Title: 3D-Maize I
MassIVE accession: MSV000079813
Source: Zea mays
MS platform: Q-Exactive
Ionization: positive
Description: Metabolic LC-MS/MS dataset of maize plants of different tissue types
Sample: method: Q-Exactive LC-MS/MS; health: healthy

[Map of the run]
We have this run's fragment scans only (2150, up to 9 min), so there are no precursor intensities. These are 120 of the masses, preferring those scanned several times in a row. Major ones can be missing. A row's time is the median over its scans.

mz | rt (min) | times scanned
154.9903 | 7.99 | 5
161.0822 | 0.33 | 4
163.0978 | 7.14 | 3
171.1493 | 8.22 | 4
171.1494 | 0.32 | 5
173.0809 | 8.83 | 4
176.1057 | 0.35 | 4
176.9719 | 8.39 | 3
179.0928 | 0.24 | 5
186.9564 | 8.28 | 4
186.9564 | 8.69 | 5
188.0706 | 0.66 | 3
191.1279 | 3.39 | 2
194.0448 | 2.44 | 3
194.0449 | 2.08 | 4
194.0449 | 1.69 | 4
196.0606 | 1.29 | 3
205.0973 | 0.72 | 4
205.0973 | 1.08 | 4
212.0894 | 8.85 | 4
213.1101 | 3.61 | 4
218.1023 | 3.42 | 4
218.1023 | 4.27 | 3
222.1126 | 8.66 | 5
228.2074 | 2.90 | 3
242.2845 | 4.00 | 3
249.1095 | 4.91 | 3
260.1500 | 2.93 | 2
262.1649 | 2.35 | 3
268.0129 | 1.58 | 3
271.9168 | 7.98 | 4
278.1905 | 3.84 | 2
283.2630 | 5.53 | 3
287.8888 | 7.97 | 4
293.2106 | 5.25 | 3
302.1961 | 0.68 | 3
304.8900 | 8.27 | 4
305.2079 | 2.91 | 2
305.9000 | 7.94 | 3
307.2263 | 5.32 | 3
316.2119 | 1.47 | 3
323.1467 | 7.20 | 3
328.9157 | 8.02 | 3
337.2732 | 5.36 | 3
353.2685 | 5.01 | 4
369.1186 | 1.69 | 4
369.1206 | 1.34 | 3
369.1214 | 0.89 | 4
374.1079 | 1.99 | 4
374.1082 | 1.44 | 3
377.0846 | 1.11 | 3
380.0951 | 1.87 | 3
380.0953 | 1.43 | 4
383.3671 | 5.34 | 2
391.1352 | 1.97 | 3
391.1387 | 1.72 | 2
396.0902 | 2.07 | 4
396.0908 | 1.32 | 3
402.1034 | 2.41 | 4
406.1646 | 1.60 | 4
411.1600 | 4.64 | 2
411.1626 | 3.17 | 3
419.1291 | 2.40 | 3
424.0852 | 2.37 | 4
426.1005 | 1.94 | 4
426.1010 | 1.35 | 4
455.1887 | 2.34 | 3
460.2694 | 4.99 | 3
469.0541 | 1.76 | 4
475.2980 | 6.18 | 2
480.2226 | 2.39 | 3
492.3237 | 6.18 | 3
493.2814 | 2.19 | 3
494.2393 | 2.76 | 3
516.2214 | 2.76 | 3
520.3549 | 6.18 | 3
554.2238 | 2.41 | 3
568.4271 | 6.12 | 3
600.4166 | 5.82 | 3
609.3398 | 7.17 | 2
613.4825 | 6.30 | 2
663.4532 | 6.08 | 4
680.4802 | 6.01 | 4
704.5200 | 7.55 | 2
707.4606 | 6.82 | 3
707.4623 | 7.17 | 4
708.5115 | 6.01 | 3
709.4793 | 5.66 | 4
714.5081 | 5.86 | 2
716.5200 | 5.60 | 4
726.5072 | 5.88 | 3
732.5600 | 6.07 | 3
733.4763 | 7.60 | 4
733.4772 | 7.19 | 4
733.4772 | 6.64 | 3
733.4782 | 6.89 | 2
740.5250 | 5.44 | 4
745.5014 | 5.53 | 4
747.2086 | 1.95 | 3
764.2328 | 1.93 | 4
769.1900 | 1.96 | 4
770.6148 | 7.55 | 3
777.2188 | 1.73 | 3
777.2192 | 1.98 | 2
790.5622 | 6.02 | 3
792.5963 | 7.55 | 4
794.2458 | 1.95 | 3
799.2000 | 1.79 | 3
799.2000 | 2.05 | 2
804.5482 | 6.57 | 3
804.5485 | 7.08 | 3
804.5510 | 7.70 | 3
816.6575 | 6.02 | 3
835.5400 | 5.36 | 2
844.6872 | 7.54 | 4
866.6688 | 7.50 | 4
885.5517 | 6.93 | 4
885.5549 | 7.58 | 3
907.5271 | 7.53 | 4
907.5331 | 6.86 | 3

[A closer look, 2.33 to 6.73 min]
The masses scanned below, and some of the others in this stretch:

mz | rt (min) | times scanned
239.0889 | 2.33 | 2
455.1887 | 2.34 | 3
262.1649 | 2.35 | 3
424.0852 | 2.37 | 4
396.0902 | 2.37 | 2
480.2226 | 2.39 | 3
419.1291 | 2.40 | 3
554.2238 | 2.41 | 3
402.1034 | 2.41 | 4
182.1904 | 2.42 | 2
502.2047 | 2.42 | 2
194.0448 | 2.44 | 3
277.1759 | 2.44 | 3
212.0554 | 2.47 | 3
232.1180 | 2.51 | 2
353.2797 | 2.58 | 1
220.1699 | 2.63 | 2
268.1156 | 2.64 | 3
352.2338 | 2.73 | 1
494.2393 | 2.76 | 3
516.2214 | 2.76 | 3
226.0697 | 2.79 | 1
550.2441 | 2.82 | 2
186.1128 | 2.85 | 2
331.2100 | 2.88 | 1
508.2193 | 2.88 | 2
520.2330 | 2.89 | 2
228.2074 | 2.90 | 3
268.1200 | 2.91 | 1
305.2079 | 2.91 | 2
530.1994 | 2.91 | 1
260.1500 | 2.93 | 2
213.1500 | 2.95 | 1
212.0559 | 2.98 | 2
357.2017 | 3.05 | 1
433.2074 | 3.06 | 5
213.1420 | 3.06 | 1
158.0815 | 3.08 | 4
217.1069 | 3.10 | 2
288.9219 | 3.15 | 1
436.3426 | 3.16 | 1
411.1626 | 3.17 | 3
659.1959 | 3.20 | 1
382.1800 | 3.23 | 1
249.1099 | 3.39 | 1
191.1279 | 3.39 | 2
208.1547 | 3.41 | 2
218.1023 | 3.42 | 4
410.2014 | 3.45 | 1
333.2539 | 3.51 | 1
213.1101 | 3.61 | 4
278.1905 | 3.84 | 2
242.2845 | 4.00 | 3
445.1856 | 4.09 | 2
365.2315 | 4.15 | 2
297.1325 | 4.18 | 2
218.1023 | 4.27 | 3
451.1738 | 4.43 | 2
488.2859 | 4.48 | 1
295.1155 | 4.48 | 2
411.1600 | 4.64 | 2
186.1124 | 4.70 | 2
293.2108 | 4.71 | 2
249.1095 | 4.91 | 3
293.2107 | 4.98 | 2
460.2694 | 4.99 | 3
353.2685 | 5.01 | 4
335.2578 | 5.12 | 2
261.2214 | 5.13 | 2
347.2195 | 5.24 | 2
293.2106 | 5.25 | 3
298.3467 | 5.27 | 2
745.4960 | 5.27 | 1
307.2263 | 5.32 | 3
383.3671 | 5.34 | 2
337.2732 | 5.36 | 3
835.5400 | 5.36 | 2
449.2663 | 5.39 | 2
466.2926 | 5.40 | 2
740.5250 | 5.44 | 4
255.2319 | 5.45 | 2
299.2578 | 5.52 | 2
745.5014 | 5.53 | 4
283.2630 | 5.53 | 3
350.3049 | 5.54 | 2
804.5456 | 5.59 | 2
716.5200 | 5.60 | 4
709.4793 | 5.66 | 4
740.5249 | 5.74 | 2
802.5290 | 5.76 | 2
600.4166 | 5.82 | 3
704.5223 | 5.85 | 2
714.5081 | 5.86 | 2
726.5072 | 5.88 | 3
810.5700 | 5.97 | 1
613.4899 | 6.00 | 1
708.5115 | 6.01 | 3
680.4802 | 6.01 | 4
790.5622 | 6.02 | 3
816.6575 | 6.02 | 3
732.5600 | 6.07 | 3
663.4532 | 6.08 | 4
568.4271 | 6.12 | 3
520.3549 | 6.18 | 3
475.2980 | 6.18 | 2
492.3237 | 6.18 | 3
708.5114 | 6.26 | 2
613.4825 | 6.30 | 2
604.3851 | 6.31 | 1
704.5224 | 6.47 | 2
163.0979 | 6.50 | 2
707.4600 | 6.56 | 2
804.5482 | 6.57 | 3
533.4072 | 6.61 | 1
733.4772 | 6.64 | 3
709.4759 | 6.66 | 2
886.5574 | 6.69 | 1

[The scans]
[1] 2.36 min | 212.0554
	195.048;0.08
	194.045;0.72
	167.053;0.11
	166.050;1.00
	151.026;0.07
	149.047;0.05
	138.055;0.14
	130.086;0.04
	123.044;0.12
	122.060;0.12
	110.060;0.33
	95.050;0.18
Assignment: Likely DIMBOA, COc1ccc2c(c1)OC(O)C(=O)N2O (C9H9NO5, [M+H]+). (p = 0.79).
Structure candidates for C9H9NO5 [M+H]+, most likely first:
  DIMBOA, COc1ccc2c(c1)OC(O)C(=O)N2O: 0.79
  other: 0.21
Annotated peaks:
  194.045 = C9H8NO4+ loss of H2O
  166.050 = C8H8NO3+ loss of CH2O2
  138.055 = C7H8NO2+ loss of C2H2O3
  123.044 = C7H7O2+ loss of C2H3NO3
  122.060 = C7H8NO+ loss of C2H2O4
  110.060 = C6H8NO+
  95.050 = C6H7O+

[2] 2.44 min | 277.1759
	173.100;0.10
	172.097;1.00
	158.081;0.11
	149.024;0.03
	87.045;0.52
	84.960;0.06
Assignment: Tentative composition C12H25N2O5+. (p = 0.90).
Annotated peaks:
  172.097 = C8H14NO3+
  158.081 = C7H12NO3+
  87.045 = C4H7O2+

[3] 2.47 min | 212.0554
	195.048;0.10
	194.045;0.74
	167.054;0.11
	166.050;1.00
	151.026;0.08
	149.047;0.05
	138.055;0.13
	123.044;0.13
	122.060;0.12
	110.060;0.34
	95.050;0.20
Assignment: Likely DIMBOA, COc1ccc2c(c1)OC(O)C(=O)N2O (C9H9NO5, [M+H]+). (p = 0.79).
Structure candidates for C9H9NO5 [M+H]+, most likely first:
  DIMBOA, COc1ccc2c(c1)OC(O)C(=O)N2O: 0.79
  other: 0.21
Annotated peaks:
  194.045 = C9H8NO4+ loss of H2O
  166.050 = C8H8NO3+ loss of CH2O2
  138.055 = C7H8NO2+ loss of C2H2O3
  123.044 = C7H7O2+ loss of C2H3NO3
  122.060 = C7H8NO+ loss of C2H2O4
  110.060 = C6H8NO+
  95.050 = C6H7O+

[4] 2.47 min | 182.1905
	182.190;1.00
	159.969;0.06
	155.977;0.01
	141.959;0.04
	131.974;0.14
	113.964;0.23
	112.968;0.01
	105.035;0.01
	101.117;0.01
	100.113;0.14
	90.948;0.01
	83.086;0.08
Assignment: Ion formula C12H24N+; adduct and structure open.

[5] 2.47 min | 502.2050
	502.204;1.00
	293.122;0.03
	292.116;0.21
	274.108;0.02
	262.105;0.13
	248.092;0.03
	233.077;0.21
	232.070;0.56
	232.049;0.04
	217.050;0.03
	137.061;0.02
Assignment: Likely formula C24H33NO9 ([M+Na]+, ion C24H33NNaO9+). (p = 0.78).
Structure candidates for C24H33NO9 [M+Na]+, most likely first:
  COc1cc(C(NCCO)C(CO)Oc2c(OC)cc(C=CCO)cc2OC)cc(OC)c1O (in silico): 0.20
  other: 0.80
Annotated peaks:
  502.204 = C24H33NNaO9+ precursor
  292.116 = C13H19NNaO5+
  262.105 = C12H17NNaO4+
  248.092 = C13H14NO4+
  232.070 = C11H13NaO4+•
  217.050 = C12H9O4+

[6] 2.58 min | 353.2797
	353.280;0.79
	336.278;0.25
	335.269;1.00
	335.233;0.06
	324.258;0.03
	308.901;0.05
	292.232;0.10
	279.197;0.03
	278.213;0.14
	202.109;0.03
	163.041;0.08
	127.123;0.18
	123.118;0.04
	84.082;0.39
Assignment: Likely formula C20H36N2O3 ([M+H]+, ion C20H37N2O3+). (p = 0.81).
Annotated peaks:
  353.280 = C20H37N2O3+ precursor
  336.278 = C20H36N2O2+•
  335.269 = C20H35N2O2+ loss of H2O
  278.213 = C17H28NO2+ loss of C3H9NO
  127.123 = C7H15N2+

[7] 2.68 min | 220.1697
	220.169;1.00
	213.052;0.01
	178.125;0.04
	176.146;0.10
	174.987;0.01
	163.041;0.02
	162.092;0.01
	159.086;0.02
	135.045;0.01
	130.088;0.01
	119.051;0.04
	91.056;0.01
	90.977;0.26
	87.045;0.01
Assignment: Tentative composition C14H22NO+. This spectrum alone may not be enough to confirm it.

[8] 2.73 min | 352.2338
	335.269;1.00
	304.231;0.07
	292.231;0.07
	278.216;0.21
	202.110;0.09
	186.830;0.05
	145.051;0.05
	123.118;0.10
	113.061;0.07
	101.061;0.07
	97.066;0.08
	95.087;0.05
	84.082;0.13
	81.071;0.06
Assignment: By mass alone: 101.061 C5H9O2+, 84.082 C5H10N+, 81.071 C6H9+. No confident formula. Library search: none.

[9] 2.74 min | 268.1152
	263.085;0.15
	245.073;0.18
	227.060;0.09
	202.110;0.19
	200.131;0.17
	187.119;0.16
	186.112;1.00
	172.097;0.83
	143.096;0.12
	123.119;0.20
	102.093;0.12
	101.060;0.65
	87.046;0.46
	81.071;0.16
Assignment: Likely formula C11H19NO5 ([M+Na]+, ion C11H19NNaO5+). This ion alone may not settle the call. (p = 0.85).
Annotated peaks:
  186.112 = C9H16NO3+ loss of C2H3NaO2
  172.097 = C8H14NO3+ loss of C3H5NaO2
  102.093 = C5H12NO+
  101.060 = C5H9O2+

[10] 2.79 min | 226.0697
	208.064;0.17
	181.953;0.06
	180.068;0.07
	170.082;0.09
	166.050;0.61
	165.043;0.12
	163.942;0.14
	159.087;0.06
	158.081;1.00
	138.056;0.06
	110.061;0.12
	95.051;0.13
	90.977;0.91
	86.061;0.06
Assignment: Tentative composition C10H12NO5+. (p = 0.84).
Annotated peaks:
  170.082 = C8H12NO3+ loss of C2O2
  166.050 = C8H8NO3+ loss of C2H4O2
  165.043 = C8H7NO3+•
  138.056 = C7H8NO2+ loss of C3H4O3
  110.061 = C6H8NO+

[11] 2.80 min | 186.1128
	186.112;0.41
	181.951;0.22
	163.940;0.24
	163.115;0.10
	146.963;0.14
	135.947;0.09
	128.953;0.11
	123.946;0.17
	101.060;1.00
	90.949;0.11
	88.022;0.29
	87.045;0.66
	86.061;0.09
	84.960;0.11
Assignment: Tentative composition C9H16NO3+. (p = 0.78).
Annotated peaks:
  186.112 = C9H16NO3+ precursor
  101.060 = C5H9O2+ loss of C4H7NO
  87.045 = C4H7O2+ loss of C5H9NO
  86.061 = C4H8NO+

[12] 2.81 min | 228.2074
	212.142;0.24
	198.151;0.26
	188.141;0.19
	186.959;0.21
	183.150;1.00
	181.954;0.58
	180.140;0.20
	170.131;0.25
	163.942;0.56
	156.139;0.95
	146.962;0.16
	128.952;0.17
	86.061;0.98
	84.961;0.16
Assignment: Tentative composition C12H26N3O+. A better scan would help confirm this.

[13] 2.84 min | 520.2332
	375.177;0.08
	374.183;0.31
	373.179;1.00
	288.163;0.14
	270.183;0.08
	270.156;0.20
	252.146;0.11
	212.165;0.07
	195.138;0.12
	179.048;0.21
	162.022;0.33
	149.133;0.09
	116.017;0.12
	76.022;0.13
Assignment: Likely formula C22H37N3O9S ([M+H]+, ion C22H38N3O9S+). (p = 0.89).
Annotated peaks:
  375.177 = C16H27N2O8+
  373.179 = C17H29N2O5S+
  288.163 = C14H26NO3S+
  270.183 = C13H24N3O3+
  270.156 = C10H24NO7+
  252.146 = C10H22NO6+
  212.165 = C12H22NO2+
  195.138 = C12H19O2+
  179.048 = C5H11N2O3S+
  162.022 = C5H8NO3S+
  149.133 = C11H17+
  116.017 = C4H6NOS+
  76.022 = C2H6NS+

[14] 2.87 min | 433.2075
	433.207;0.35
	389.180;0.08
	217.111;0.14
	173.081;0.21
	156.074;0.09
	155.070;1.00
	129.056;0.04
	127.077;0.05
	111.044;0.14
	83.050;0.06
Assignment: [2M+H]+ of C10H16O5; best candidate, uncertain: Lactone G (AA-DEG), O=C1CCCCC(=O)OCCOCCO1. This ion alone may not settle the call. (p = 0.58).
Annotated peaks:
  433.207 = C20H33O10+ precursor
  389.180 = C18H29O9+ loss of C2H4O
  173.081 = C8H13O4+
  155.070 = C8H11O3+
  111.044 = C6H7O2+

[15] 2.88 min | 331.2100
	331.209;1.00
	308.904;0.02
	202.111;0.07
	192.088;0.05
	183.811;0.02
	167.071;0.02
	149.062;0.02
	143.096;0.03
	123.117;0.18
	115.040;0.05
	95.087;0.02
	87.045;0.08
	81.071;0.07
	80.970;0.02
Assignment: By mass alone: 123.117 C9H15+, 115.040 C5H7O3+. No confident formula. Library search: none.

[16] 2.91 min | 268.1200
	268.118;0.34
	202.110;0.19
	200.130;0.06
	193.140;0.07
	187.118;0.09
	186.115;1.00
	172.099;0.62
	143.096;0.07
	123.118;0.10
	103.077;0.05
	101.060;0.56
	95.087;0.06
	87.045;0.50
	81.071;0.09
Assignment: By mass alone: 101.060 C5H9O2+, 87.045 C4H7O2+. No confident formula. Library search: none.

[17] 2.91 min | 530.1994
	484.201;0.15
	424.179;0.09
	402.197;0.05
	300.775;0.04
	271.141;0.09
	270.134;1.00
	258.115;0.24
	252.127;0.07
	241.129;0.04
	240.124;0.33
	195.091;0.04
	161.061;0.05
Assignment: Tentative composition C25H33NNaO10+. This ion alone may not settle the call. (p = 0.80).
Annotated peaks:
  424.179 = C24H26NO6+
  270.134 = C13H20NO5+
  240.124 = C12H18NO4+
  161.061 = C10H9O2+

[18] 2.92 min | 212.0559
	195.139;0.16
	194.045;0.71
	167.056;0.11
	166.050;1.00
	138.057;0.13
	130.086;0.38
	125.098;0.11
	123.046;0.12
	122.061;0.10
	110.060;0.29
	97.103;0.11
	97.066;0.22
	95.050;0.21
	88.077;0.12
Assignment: [M+H]+ of C9H9NO5; best candidate, uncertain: DIMBOA, COc1ccc2c(c1)OC(O)C(=O)N2O. (p = 0.64).
Structure candidates for C9H9NO5 [M+H]+, most likely first:
  DIMBOA, COc1ccc2c(c1)OC(O)C(=O)N2O: 0.64
  N-hydroxy-N-(2-hydroxy-4-methoxyphenyl)-2-oxoacetamide, COc1ccc(N(O)C(=O)C=O)c(O)c1: 0.05
  4-hydroxy-7-methoxy-4-oxido-1,4-benzoxazin-4-ium-2-ol, COc1ccc2c(c1)OC(O)=C[N+]2([O-])O: 0.04
  other: 0.27
Annotated peaks:
  194.045 = C9H8NO4+ loss of H2O
  166.050 = C8H8NO3+ loss of CH2O2
  110.060 = C6H8NO+
  95.050 = C6H7O+

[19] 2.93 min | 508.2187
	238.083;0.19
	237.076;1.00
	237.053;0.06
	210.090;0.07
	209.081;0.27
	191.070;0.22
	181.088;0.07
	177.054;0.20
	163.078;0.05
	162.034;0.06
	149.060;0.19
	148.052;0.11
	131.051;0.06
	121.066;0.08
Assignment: Likely formula C25H30O10 ([M+NH4]+, ion C25H34NO10+). (p = 0.81).
Annotated peaks:
  237.076 = C12H13O5+
  209.081 = C11H13O4+
  191.070 = C11H11O3+
  177.054 = C10H9O3+
  149.060 = C9H9O2+
  148.052 = C9H8O2+•

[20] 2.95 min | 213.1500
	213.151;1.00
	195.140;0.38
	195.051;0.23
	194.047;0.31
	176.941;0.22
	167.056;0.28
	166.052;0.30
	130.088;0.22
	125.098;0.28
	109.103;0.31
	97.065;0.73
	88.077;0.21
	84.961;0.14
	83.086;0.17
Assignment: Mass differences fit H2O to 195.140. By mass alone: 97.065 C6H9O+, 83.086 C6H11+. No confident formula. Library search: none.

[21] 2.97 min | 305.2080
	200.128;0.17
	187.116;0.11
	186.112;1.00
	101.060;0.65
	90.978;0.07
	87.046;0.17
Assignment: By mass alone: 101.060 C5H9O2+. Tentative formulas, best first: C14H29N2O5+ 0.20. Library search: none.

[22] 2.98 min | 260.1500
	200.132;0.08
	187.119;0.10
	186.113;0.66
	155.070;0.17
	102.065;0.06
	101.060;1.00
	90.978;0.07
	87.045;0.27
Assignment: Tentative composition C12H22NO5+. This ion alone may not settle the call. (p = 0.70).
Annotated peaks:
  186.113 = C9H16NO3+ loss of C3H6O2
  155.070 = C8H11O3+
  101.060 = C5H9O2+
  87.045 = C4H7O2+

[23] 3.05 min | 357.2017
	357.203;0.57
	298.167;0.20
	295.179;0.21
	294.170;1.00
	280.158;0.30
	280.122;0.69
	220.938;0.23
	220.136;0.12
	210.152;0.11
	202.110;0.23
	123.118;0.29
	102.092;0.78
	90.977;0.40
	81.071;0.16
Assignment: By mass alone: 102.092 C5H12NO+, 81.071 C6H9+. No confident formula. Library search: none.

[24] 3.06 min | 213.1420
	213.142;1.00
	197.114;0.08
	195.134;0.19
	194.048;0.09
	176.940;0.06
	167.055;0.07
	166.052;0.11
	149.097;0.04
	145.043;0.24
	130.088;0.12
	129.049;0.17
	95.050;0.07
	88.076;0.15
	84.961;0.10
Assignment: No confident formula. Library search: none.

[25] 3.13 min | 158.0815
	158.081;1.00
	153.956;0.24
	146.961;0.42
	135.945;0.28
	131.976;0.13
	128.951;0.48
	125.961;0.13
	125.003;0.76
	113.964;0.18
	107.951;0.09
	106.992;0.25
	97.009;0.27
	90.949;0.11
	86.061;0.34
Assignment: Ion formula C7H12NO3+; adduct and structure open. This ion alone may not settle the call. Some main peaks are unassigned, so the spectrum may be mixed.

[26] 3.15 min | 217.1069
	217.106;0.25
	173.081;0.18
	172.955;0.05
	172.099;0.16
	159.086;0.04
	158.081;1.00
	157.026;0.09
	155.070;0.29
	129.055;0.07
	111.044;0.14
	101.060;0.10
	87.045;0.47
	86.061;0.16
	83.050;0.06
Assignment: Tentative composition C10H17O5+. Possibly formed in the source.

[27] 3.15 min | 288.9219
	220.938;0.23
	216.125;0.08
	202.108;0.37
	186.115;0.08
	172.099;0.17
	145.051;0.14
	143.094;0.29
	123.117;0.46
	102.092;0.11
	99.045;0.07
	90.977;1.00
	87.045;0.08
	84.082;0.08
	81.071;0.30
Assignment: Reads as inorganic or metal-containing ion. A better scan would help confirm this. (p = 0.78)

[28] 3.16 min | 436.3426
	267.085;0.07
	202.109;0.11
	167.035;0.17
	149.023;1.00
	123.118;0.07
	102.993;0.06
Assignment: Likely formula C26H42O4 ([M+NH4]+, ion C26H46NO4+). (p = 0.81).
Structure candidates for C26H42O4 [M+NH4]+, most likely first:
  Dinonyl phthalate, CCCCCCCCCOC(=O)c1ccccc1C(=O)OCCCCCCCCC: 0.10
  dinonan-2-yl benzene-1,3-dicarboxylate, CCCCCCCC(C)OC(=O)c1cccc(C(=O)OC(C)CCCCCCC)c1: 0.03
  Di(2,6-dimethyl-4-heptyl) phthalate, CC(C)CC(CC(C)C)OC(=O)c1ccccc1C(=O)OC(CC(C)C)CC(C)C: 0.03
  other: 0.84
Annotated peaks:
  202.109 = C9H16NO4+
  167.035 = C8H7O4+
  149.023 = C8H5O3+
  123.118 = C9H15+

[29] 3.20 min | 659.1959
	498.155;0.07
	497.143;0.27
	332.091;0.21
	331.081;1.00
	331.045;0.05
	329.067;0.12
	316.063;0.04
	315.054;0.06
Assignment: Mass differences fit C6H10O5 to 497.143. Tentative formulas, best first: C24H39N2O17S+ 0.09. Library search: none.

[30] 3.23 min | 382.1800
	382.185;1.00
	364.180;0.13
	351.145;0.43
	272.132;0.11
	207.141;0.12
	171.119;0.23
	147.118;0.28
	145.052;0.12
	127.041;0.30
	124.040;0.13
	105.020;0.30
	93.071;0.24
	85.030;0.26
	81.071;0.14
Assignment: No confident formula. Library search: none.

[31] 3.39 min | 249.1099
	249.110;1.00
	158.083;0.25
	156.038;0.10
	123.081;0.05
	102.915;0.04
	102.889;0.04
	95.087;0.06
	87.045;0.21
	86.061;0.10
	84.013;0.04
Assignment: Ion formula C12H18NaO4+; adduct and structure open. This ion alone may not settle the call.

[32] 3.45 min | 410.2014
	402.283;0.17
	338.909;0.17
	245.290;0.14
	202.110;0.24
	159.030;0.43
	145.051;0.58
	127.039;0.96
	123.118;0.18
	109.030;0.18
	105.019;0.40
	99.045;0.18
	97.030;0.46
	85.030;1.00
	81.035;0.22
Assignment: Tentative composition C17H32NO10+. This ion alone may not settle the call.

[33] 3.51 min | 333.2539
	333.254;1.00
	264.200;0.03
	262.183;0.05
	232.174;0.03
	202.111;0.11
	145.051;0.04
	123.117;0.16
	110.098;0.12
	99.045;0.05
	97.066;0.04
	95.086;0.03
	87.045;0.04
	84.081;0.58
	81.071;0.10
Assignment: Likely formula C20H32N2O2 ([M+H]+, ion C20H33N2O2+). (p = 0.82).
Annotated peaks:
  333.254 = C20H33N2O2+ precursor
  202.111 = C12H14N2O+•
  123.117 = C9H15+
  97.066 = C6H9O+
  95.086 = C7H11+
  84.081 = C5H10N+

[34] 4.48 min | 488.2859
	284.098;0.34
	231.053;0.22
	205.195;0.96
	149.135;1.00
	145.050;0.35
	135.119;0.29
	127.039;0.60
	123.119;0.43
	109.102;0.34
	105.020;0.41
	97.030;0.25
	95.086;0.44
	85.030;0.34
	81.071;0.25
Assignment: By mass alone: 109.102 C8H13+, 95.086 C7H11+. No confident formula. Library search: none.

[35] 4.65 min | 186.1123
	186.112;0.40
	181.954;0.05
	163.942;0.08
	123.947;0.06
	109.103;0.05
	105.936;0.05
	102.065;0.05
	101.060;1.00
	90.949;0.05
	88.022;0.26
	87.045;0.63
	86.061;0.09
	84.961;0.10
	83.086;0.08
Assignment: Tentative composition C9H16NO3+. (p = 0.78).
Annotated peaks:
  186.112 = C9H16NO3+ precursor
  101.060 = C5H9O2+ loss of C4H7NO
  87.045 = C4H7O2+ loss of C5H9NO
  83.086 = C6H11+

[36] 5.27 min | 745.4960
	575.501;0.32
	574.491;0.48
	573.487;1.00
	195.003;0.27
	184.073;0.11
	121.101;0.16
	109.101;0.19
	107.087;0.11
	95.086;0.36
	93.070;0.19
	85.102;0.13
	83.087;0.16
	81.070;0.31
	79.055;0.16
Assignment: Tentative composition C38H75NaO10P+.
Annotated peaks:
  575.501 = C35H68NaO4+
  195.003 = C3H9NaO6P+
  121.101 = C9H13+
  109.101 = C8H13+
  95.086 = C7H11+
  93.070 = C7H9+
  85.102 = C6H13+
  81.070 = C6H9+
  79.055 = C6H7+

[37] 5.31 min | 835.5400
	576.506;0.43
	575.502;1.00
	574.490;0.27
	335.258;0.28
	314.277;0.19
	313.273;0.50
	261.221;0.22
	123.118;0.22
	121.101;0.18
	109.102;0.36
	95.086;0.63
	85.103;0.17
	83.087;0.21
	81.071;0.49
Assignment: By mass alone: 121.101 C9H13+, 109.102 C8H13+, 95.086 C7H11+. No confident formula. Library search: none.

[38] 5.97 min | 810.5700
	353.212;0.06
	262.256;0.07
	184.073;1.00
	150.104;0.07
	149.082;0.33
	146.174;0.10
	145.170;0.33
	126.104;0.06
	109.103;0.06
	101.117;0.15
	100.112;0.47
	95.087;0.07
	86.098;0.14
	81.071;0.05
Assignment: By mass alone: 145.170 C8H21N2+, 100.112 C6H14N+. No confident formula. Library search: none.

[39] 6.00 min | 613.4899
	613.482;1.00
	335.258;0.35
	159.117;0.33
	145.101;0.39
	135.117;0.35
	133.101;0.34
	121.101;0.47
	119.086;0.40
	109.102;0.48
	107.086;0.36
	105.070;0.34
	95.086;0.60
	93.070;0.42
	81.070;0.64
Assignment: By mass alone: 159.117 C12H15+, 145.101 C11H13+, 135.117 C10H15+, 133.101 C10H13+, 121.101 C9H13+, 119.086 C9H11+, 109.102 C8H13+, 107.086 C8H11+, 105.070 C8H9+, 95.086 C7H11+, 93.070 C7H9+, 81.070 C6H9+. No confident formula. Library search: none.

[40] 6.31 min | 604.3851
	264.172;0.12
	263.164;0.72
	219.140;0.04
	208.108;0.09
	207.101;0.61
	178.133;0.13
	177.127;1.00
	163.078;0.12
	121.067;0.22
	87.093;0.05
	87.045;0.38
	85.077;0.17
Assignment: Likely Cc1cc(CCC(=O)OCCOCCOCCOC(=O)CCc2cc(C)c(O)c(C(C)(C)C)c2)cc(C(C)(C)C)c1O (C34H50O8, [M+NH4]+). (p = 0.85).
Structure candidates for C34H50O8 [M+NH4]+, most likely first:
  Cc1cc(CCC(=O)OCCOCCOCCOC(=O)CCc2cc(C)c(O)c(C(C)(C)C)c2)cc(C(C)(C)C)c1O: 0.85
  other: 0.15
Annotated peaks:
  264.172 = C16H24O3+•
  263.164 = C16H23O3+
  207.101 = C12H15O3+
  177.127 = C12H17O+
  87.045 = C4H7O2+

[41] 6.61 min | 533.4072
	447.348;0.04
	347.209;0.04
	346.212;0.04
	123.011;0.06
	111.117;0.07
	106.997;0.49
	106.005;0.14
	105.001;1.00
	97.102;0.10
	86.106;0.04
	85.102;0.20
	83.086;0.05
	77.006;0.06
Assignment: By mass alone: 111.117 C8H15+, 97.102 C7H13+, 85.102 C6H13+, 83.086 C6H11+. No confident formula. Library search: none.

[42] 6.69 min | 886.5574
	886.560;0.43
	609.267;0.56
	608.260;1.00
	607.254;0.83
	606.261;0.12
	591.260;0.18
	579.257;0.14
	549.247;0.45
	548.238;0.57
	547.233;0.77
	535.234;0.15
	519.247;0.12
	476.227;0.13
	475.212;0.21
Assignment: Tentative composition C55H73N4O6+. What was isolated is the M+1 isotope of that ion.

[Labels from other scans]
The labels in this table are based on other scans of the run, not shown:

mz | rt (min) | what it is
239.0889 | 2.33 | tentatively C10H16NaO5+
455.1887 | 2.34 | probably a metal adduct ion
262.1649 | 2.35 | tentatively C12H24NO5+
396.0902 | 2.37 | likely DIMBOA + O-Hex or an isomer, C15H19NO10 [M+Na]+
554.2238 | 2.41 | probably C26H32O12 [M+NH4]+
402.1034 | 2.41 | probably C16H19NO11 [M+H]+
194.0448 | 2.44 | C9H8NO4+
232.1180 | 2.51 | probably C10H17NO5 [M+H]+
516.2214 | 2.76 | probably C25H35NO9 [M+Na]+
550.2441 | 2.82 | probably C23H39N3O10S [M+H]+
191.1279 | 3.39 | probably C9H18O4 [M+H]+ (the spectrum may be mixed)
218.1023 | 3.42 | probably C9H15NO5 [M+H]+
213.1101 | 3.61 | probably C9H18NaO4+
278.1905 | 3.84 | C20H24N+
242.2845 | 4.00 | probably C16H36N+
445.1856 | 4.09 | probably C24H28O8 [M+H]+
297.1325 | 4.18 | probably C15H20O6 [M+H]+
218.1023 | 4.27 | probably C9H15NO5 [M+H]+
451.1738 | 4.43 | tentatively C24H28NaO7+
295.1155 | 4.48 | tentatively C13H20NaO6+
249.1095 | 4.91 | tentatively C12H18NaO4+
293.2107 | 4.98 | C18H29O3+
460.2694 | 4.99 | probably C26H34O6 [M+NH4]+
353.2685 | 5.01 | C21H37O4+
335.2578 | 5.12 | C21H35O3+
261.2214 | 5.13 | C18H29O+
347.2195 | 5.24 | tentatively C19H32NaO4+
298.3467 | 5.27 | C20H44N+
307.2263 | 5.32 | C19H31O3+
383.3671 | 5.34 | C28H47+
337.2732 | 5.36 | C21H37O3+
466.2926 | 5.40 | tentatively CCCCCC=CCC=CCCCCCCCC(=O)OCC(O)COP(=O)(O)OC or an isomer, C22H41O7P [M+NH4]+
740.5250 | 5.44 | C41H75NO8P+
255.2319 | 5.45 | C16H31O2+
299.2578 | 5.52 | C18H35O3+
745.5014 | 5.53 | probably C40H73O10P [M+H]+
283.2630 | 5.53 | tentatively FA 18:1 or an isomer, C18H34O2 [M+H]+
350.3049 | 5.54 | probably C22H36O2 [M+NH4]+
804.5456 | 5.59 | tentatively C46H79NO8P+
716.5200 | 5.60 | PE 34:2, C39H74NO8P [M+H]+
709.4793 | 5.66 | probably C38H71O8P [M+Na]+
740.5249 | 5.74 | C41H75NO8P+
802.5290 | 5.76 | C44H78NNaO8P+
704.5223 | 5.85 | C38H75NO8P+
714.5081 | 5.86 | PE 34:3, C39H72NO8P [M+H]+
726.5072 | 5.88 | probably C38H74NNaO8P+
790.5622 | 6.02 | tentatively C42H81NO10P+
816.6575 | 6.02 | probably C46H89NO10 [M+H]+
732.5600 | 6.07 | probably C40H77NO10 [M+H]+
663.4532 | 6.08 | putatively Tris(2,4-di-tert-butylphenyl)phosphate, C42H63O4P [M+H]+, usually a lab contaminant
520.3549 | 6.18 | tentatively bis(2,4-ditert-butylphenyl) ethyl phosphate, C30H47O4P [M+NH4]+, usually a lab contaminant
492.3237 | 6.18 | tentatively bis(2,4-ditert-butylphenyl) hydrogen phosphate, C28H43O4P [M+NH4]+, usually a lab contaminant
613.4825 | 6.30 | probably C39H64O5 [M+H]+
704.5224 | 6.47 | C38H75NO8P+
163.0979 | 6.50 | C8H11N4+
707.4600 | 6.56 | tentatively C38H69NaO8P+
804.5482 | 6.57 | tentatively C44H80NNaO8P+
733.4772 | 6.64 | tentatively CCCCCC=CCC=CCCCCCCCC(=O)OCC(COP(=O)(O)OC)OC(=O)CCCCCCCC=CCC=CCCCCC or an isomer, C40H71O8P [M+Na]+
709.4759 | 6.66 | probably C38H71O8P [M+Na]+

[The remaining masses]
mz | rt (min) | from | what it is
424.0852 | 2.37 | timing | probably [M+Na]+ of the molecule that gives 402.1034 (C16H19NO11)
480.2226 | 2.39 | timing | probably [M+H]+ of the molecule that gives 502.2047 (C24H33NO9)
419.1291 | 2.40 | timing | probably [M+NH4]+ of the molecule that gives 402.1034 (C16H19NO11)
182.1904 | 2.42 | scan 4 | probably C12H24N+
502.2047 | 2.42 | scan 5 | probably C24H33NO9 [M+Na]+
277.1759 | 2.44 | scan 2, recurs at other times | tentatively C12H25N2O5+ (perhaps background, or a peak's tail)
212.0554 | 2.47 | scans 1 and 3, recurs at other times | likely DIMBOA, C9H9NO5 [M+H]+ (perhaps background, or a peak's tail)
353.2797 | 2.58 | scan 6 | probably C20H36N2O3 [M+H]+
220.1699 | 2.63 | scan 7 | tentatively C14H22NO+
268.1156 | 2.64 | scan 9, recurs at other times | probably C11H19NO5 [M+Na]+ (perhaps background, or a peak's tail)
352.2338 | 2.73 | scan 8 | unknown
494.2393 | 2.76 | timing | probably [M+H]+ of the molecule that gives 516.2214 (C25H35NO9)
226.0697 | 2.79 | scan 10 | tentatively C10H12NO5+
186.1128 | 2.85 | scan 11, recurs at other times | tentatively C9H16NO3+ (perhaps background, or a peak's tail)
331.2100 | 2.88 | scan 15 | unknown
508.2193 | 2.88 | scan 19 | probably C25H30O10 [M+NH4]+
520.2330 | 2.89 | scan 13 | probably C22H37N3O9S [M+H]+
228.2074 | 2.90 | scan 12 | tentatively C12H26N3O+
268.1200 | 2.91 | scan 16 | unknown
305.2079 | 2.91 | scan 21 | unknown
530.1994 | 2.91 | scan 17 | tentatively C25H33NNaO10+
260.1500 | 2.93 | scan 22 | tentatively C12H22NO5+
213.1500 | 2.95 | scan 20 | unknown
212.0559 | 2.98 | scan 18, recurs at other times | tentatively DIMBOA, C9H9NO5 [M+H]+ (perhaps background, or a peak's tail)
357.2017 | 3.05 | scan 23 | unknown
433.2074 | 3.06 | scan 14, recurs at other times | tentatively Lactone G (AA-DEG), C10H16O5 [2M+H]+, usually a lab contaminant (perhaps background, or a peak's tail)
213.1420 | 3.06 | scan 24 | unknown
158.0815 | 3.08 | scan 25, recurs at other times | probably C7H12NO3+ (the spectrum may be mixed) (perhaps background, or a peak's tail)
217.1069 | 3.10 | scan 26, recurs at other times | tentatively C10H17O5+ (perhaps background, or a peak's tail)
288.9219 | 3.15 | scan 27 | probably an inorganic or metal-containing ion
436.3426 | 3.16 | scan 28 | probably C26H42O4 [M+NH4]+
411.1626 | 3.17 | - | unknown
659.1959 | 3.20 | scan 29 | unknown
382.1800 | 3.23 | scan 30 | unknown
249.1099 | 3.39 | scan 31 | probably C12H18NaO4+
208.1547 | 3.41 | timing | probably [M+NH4]+ of the molecule that gives 191.1279 (C9H18O4)
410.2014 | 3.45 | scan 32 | tentatively C17H32NO10+
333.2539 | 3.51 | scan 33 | probably C20H32N2O2 [M+H]+
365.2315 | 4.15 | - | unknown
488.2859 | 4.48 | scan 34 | unknown
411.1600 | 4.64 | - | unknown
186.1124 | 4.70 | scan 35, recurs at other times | tentatively C9H16NO3+ (perhaps background, or a peak's tail)
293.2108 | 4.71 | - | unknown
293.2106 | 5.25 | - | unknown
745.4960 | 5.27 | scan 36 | tentatively C38H75NaO10P+
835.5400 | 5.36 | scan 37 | unknown
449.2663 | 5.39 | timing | probably [M+H]+ of the molecule that gives 466.2926 (tentatively CCCCCC=CCC=CCCCCCCCC(=O)OCC(O)COP(=O)(O)OC or an isomer)
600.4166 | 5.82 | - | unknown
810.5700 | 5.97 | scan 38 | unknown
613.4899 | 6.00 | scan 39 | unknown
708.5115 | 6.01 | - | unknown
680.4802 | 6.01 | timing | probably [M+NH4]+ of the molecule that gives 663.4532 (putatively Tris(2,4-di-tert-butylphenyl)phosphate), usually a lab contaminant
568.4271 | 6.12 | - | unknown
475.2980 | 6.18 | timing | probably [M+H]+ of the molecule that gives 492.3237 (C28H43O4P), usually a lab contaminant
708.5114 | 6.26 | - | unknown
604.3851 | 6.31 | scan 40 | likely Cc1cc(CCC(=O)OCCOCCOCCOC(=O)CCc2cc(C)c(O)c(C(C)(C)C)c2)cc(C(C)(C)C)c1O, C34H50O8 [M+NH4]+, usually a lab contaminant
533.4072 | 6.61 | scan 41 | unknown
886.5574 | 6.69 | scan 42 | perhaps an isotope peak of C55H73N4O6+

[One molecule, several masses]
- At 2.41 min, 3 masses probably come from one molecule, C16H19NO11: 402.1034 [M+H]+, 424.0852 [M+Na]+ and 419.1291 [M+NH4]+.
- At 2.42 min, 2 masses probably come from one molecule, C24H33NO9: 502.2047 [M+Na]+ and 480.2226 [M+H]+.
- At 2.76 min, 2 masses probably come from one molecule, C25H35NO9: 516.2214 [M+Na]+ and 494.2393 [M+H]+.
- At 3.39 min, 2 masses probably come from one molecule, C9H18O4: 191.1279 [M+H]+ and 208.1547 [M+NH4]+.
- At 5.40 min, 2 masses probably come from one molecule, tentatively CCCCCC=CCC=CCCCCCCCC(=O)OCC(O)COP(=O)(O)OC or an isomer (C22H41O7P): 466.2926 [M+NH4]+ and 449.2663 [M+H]+.
- At 6.08 min, 2 masses probably come from one molecule, putatively Tris(2,4-di-tert-butylphenyl)phosphate (C42H63O4P), usually a lab contaminant: 663.4532 [M+H]+ and 680.4802 [M+NH4]+.
- At 6.18 min, 2 masses probably come from one molecule, tentatively bis(2,4-ditert-butylphenyl) hydrogen phosphate (C28H43O4P), usually a lab contaminant: 492.3237 [M+NH4]+ and 475.2980 [M+H]+.